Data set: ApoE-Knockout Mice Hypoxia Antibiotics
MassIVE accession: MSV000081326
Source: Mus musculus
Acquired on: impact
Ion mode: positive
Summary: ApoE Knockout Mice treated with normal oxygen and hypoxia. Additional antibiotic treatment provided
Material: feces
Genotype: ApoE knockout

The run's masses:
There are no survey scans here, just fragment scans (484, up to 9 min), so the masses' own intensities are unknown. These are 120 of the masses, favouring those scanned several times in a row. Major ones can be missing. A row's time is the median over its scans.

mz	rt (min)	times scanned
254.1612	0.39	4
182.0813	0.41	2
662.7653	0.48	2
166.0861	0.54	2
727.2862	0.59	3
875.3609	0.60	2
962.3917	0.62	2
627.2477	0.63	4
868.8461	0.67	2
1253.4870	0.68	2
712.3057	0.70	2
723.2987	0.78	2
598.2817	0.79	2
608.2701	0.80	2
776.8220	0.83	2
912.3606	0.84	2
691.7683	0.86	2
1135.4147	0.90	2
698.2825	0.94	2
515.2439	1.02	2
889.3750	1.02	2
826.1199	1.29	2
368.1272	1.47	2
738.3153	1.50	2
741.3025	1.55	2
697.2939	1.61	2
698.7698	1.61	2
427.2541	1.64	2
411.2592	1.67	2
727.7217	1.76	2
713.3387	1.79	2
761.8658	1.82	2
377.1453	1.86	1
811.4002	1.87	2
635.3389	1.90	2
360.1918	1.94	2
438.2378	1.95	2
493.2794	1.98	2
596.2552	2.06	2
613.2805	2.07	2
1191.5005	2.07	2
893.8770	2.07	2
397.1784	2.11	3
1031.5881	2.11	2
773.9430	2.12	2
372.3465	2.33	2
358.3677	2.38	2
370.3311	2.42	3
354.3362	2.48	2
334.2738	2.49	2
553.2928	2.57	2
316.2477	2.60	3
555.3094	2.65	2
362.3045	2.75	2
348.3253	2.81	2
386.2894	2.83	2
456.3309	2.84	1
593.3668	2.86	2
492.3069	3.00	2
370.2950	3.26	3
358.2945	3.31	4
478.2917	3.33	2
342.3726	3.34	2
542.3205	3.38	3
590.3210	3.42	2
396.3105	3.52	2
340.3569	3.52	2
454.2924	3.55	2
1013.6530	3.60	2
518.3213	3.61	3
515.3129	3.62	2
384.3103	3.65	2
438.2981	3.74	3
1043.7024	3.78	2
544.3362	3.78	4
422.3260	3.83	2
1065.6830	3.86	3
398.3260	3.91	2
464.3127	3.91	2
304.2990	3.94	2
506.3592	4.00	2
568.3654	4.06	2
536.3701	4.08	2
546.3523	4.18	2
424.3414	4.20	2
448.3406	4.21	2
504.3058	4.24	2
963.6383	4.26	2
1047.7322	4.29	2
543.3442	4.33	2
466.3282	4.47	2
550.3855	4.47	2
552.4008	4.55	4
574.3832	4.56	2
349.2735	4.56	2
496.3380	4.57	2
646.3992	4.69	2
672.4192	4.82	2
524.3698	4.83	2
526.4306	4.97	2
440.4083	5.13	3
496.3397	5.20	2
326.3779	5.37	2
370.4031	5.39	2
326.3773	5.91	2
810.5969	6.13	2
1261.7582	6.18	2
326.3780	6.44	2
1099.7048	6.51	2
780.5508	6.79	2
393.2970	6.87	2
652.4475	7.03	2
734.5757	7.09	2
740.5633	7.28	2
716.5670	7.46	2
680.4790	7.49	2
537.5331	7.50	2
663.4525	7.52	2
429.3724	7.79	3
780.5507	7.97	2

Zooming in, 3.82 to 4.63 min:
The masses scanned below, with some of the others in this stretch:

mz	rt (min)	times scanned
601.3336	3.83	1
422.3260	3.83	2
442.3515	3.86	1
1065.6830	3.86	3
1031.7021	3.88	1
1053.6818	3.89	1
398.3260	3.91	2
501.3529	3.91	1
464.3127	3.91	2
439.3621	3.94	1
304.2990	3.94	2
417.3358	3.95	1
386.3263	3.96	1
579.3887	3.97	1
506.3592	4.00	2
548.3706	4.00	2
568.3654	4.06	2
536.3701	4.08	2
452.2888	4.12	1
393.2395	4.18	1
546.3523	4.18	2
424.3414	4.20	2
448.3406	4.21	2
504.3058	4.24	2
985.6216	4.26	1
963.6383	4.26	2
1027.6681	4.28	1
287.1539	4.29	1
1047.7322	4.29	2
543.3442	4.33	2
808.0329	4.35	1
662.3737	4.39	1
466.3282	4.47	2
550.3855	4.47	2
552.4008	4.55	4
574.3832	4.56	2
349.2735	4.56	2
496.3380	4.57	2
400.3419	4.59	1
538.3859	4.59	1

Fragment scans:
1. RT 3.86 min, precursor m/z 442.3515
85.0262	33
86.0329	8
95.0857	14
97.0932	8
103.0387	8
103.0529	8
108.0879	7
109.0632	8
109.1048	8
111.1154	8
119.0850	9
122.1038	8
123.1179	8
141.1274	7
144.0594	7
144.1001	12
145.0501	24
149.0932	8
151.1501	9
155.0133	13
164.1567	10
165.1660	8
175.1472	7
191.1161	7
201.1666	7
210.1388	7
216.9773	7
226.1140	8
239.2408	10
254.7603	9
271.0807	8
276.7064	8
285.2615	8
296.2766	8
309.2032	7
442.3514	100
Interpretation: Ion formula probably C25H48NO5+.

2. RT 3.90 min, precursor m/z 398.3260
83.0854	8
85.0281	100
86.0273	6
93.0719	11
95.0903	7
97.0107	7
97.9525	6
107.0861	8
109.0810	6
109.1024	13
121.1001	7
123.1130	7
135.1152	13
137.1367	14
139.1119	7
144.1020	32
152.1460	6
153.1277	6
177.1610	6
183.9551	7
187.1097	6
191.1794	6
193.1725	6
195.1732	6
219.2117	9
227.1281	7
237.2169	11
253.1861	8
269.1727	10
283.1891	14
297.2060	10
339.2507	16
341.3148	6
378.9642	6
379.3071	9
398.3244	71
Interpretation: Lipid: CAR 16:1 (C23H43NO4, [M+H]+). Double-bond position and branching are not determined.
Peaks: 83.0854 C6H11+; 85.0281 C4H5O2+; 107.0861 C8H11+; 121.1001 C9H13+; 139.1119 C9H15O+; 144.1020 C7H14NO2+; 153.1277 C10H17O+; 191.1794 C14H23+; 195.1732 C13H23O+; 227.1281 C12H19O4+; 283.1891 C16H27O4+; 297.2060 C17H29O4+; 398.3244 precursor

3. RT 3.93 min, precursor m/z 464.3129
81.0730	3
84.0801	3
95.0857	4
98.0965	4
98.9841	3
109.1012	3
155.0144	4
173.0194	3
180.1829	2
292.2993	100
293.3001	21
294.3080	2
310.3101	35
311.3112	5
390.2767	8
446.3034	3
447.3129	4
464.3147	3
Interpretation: Level 3: C23H46NO6P | [M+H]+ | LPE O-18:2 or isomer. Class: ether lysophosphatidylethanolamine.
Peaks: 292.2993 C20H38N+; 310.3101 C20H40NO+; 390.2767 C20H41NO4P+ (loss of C3H6O2); 446.3034 C23H45NO5P+ (loss of H2O); 464.3147 precursor

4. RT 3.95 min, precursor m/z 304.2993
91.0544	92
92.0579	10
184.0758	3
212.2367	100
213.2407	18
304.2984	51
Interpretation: [M]+ of C21H38N: Benzododecinium, CCCCCCCCCCCC[N+](C)(C)Cc1ccccc1, or an isomer much like it. Estimated probability 0.96. Class: Benzene and substituted derivatives.
Peaks: 91.0544 C7H7+; 212.2367 C14H30N+ (loss of C7H8); 304.2984 precursor

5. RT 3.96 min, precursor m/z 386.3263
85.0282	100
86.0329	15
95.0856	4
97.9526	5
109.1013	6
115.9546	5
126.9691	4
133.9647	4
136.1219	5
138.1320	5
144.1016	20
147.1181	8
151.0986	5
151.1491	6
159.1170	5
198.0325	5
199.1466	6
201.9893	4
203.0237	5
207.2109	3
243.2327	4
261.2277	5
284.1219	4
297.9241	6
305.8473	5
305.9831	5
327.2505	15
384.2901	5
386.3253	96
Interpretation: CAR 15:0, C22H43NO4, [M+H]+; acylcarnitine by its class-specific fragments.
Peaks: 85.0282 C4H5O2+; 95.0856 C7H11+; 109.1013 C8H13+; 144.1016 C7H14NO2+; 159.1170 C12H15+; 243.2327 C15H31O2+; 386.3253 precursor

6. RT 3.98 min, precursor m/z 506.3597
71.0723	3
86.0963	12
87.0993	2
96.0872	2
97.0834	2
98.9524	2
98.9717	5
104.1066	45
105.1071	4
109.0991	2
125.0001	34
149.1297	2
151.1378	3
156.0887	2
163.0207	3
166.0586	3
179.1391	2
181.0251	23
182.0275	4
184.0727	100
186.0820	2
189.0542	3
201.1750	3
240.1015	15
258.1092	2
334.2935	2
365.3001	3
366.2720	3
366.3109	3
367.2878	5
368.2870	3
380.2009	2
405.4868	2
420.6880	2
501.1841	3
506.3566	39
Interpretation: [M+H]+ of LPC O-18:2, C26H52NO6P. Estimated probability 0.92.
Peaks: 86.0963 C5H12N+; 104.1066 C5H14NO+; 125.0001 C2H6O4P+; 181.0251 C5H10O5P+; 184.0727 C5H15NO4P+; 506.3566 precursor

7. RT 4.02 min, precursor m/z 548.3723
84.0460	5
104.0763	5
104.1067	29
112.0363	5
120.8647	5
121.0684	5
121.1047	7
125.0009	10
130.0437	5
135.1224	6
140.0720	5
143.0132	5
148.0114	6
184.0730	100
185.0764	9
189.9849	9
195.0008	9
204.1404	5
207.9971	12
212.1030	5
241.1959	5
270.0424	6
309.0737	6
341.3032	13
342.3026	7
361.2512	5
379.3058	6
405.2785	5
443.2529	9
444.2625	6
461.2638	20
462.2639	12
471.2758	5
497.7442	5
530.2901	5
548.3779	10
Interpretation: Fragments are those of a lysophosphatidylcholine. Mass fits LPC 20:2, C28H54NO7P, as [M+H]+. The chain is known only by its carbons and double bonds.
Peaks: 104.1067 C5H14NO+; 184.0730 C5H15NO4P+; 241.1959 C18H25+; 341.3032 C21H41O3+; 361.2512 C19H38O4P+; 461.2638 C23H42O7P+ (loss of C5H13N)

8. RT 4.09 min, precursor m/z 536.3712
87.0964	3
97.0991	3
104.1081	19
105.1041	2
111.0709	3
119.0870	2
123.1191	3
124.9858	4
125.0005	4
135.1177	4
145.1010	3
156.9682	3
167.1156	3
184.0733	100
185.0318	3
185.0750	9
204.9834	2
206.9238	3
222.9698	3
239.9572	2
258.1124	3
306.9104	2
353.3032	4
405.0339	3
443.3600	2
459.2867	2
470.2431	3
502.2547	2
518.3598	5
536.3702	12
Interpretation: LPC 19:1, C27H54NO7P, [M+H]+; lysophosphatidylcholine by its class-specific fragments. The chain is known only by its carbons and double bonds.
Peaks: 125.0005 C2H6O4P+; 184.0733 C5H15NO4P+; 518.3598 C27H53NO6P+ (loss of H2O); 536.3702 precursor

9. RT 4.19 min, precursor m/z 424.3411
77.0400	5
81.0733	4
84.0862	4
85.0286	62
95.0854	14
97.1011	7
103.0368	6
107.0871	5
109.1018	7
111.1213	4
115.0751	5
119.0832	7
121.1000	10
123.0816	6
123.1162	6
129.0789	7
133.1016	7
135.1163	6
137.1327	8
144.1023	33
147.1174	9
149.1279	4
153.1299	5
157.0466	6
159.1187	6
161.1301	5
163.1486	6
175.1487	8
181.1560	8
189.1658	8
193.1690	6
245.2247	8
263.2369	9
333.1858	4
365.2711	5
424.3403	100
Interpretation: Composition C25H46NO4+; not identified further. Estimated probability 0.98. Class: Fatty Acyls.
Peaks: 85.0286 C4H5O2+; 95.0854 C7H11+; 97.1011 C7H13+; 109.1018 C8H13+; 115.0751 C6H11O2+; 121.1000 C9H13+; 123.1162 C9H15+; 133.1016 C10H13+; 135.1163 C10H15+; 137.1327 C10H17+; 144.1023 C7H14NO2+; 147.1174 C11H15+; 163.1486 C12H19+; 175.1487 C13H19+; 263.2369 C18H31O+; 424.3403 precursor

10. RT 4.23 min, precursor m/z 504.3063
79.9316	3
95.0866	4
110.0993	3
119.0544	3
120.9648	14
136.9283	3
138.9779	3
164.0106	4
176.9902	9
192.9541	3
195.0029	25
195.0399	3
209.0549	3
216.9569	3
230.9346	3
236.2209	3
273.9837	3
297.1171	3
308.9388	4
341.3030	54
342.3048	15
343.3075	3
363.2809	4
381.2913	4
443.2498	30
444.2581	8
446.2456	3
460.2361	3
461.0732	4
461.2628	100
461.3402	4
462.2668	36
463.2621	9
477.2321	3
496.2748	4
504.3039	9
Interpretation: Likely the lipid LPE 18:0 (C23H48NO7P, [M+Na]+). This scan alone may not settle the call. Estimated probability 0.71.
Peaks: 195.0029 C3H9NaO6P+; 341.3030 C21H41O3+; 461.2628 C21H43NaO7P+ (loss of C2H5N); 504.3039 precursor

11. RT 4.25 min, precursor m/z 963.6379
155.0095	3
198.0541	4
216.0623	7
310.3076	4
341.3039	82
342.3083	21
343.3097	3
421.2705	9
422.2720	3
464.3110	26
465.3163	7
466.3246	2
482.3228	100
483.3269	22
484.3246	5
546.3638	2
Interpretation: Elutes with scan 10, and the two masses fit one molecule, C23H48NO7P, as [M+Na]+ there and [2M+H]+ here. That would make the ion C46H97N2O14P2+.
Peaks: 216.0623 C5H15NO6P+; 341.3039 C21H41O3+; 464.3110 C23H47NO6P+; 482.3228 C23H49NO7P+

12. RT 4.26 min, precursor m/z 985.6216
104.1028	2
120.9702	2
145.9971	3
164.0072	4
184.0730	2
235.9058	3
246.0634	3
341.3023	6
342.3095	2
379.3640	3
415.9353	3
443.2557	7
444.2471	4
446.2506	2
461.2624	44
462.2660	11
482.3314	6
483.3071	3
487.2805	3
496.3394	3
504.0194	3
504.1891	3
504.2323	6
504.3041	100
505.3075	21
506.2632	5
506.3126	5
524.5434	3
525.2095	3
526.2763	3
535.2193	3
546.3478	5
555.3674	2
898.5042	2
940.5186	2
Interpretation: Elutes with scan 10, and the two masses fit one molecule, C23H48NO7P, as [M+Na]+ there and [2M+Na]+ here. That would make the ion C46H96N2NaO14P2+.
Peaks: 444.2471 C20H40NNaO6P+

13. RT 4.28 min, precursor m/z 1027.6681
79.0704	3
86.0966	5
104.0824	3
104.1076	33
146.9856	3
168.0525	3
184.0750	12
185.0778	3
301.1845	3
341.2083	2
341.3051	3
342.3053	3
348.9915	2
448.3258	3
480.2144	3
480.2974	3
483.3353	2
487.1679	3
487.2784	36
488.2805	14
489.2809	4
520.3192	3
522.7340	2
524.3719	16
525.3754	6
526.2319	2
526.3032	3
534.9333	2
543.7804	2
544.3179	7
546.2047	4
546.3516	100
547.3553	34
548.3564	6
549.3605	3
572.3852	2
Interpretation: Low-mass fragments fit 104.1076 C5H14NO+, 86.0966 C5H12N+. Possible markers: 104.1076 (choline).

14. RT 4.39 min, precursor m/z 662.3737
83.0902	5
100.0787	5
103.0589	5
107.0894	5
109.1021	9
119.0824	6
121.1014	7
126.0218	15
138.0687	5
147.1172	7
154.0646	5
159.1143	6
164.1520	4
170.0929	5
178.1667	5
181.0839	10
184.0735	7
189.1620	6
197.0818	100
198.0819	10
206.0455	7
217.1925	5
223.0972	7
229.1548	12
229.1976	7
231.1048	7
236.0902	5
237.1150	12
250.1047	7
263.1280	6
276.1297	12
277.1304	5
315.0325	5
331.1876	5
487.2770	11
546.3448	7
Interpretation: Low-mass fragments fit 147.1172 C11H15+, 121.1014 C9H13+.

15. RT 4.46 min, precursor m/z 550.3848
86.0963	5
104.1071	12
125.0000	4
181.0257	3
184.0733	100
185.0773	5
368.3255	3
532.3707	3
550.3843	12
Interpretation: Lipid: LPC 20:1 (C28H56NO7P, [M+H]+). The chain is known only by its carbons and double bonds.
Peaks: 86.0963 C5H12N+; 104.1071 C5H14NO+; 125.0000 C2H6O4P+; 184.0733 C5H15NO4P+; 550.3843 precursor

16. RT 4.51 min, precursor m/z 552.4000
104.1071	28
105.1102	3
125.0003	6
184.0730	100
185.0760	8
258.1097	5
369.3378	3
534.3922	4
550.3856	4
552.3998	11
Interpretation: Lipid: LPC 20:0 (C28H58NO7P, [M+H]+). The spectrum gives chain length, not branching or attachment site.
Peaks: 104.1071 C5H14NO+; 125.0003 C2H6O4P+; 184.0730 C5H15NO4P+; 258.1097 C8H21NO6P+; 534.3922 C28H57NO6P+ (loss of H2O); 552.3998 precursor

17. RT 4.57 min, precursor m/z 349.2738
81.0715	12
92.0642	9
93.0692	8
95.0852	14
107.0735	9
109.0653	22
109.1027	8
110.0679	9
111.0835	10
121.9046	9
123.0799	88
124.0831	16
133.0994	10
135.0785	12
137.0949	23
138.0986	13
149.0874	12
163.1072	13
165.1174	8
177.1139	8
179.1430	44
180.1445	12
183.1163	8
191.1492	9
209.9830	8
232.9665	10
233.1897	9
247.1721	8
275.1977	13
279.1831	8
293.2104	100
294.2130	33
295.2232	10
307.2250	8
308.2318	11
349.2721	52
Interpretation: Composition C22H37O3+; not identified further. Estimated probability 0.96.
Peaks: 93.0692 C7H9+; 95.0852 C7H11+; 109.0653 C7H9O+; 123.0799 C8H11O+; 137.0949 C9H13O+; 179.1430 C12H19O+; 183.1163 C14H15+; 233.1897 C16H25O+; 293.2104 C18H29O3+ (loss of C4H8); 307.2250 C19H31O3+ (loss of C3H6); 349.2721 precursor

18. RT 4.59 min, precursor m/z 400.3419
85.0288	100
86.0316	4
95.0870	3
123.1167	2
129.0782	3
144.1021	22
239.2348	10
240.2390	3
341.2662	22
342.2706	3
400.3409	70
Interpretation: Fragments are those of a acylcarnitine. Mass fits CAR 16:0, C23H45NO4, as [M+H]+.
Peaks: 85.0288 C4H5O2+; 144.1021 C7H14NO2+; 400.3409 precursor

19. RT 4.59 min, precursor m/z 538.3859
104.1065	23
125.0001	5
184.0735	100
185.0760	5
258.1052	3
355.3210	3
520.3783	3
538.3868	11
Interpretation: [M+H]+ of LPC 19:0, C27H56NO7P (rule-based lipid annotation).
Peaks: 104.1065 C5H14NO+; 125.0001 C2H6O4P+; 184.0735 C5H15NO4P+; 538.3868 precursor

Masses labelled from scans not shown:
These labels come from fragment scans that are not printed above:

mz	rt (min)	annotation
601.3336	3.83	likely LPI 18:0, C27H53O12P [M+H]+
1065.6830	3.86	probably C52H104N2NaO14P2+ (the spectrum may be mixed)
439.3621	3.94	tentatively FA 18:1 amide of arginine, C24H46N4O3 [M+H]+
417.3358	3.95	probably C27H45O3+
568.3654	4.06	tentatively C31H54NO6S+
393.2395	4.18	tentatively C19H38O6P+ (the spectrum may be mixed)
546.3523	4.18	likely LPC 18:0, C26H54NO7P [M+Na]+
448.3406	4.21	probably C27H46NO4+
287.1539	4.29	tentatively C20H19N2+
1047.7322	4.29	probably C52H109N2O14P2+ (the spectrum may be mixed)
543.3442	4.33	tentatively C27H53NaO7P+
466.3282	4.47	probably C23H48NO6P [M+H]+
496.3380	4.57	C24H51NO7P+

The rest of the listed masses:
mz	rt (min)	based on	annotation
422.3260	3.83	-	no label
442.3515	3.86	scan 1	tentatively C25H48NO5+
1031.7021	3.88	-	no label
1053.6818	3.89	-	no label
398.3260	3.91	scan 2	CAR 16:1, C23H43NO4 [M+H]+
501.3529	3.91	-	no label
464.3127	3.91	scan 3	tentatively LPE O-18:2 or an isomer, C23H46NO6P [M+H]+
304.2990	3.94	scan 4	Benzododecinium or an isomer, C21H38N [M]+, usually a lab contaminant
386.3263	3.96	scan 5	CAR 15:0, C22H43NO4 [M+H]+
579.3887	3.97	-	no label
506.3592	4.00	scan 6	LPC O-18:2, C26H52NO6P [M+H]+
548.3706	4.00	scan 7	LPC 20:2, C28H54NO7P [M+H]+
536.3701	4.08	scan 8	LPC 19:1, C27H54NO7P [M+H]+
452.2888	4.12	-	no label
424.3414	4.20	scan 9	C25H46NO4+
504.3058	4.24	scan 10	likely LPE 18:0, C23H48NO7P [M+Na]+
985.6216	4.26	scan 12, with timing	probably [2M+Na]+ of the molecule that gives 504.3058 (likely LPE 18:0)
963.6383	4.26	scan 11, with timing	probably [2M+H]+ of the molecule that gives 504.3058 (likely LPE 18:0)
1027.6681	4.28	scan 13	no label
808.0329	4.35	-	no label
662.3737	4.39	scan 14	no label
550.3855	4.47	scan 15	LPC 20:1, C28H56NO7P [M+H]+
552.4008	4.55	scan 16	LPC 20:0, C28H58NO7P [M+H]+
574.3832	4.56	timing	probably [M+Na]+ of the molecule that gives 552.4008 (LPC 20:0)
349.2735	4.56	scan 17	C22H37O3+
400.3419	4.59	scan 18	CAR 16:0, C23H45NO4 [M+H]+
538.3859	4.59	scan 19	LPC 19:0, C27H56NO7P [M+H]+

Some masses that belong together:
- At 4.24 min, 3 masses probably come from one molecule, likely LPE 18:0 (C23H48NO7P): 504.3058 [M+Na]+, 963.6383 [2M+H]+ and 985.6216 [2M+Na]+.
- At 4.55 min, 2 masses probably come from one molecule, LPC 20:0 (C28H58NO7P): 552.4008 [M+H]+ and 574.3832 [M+Na]+.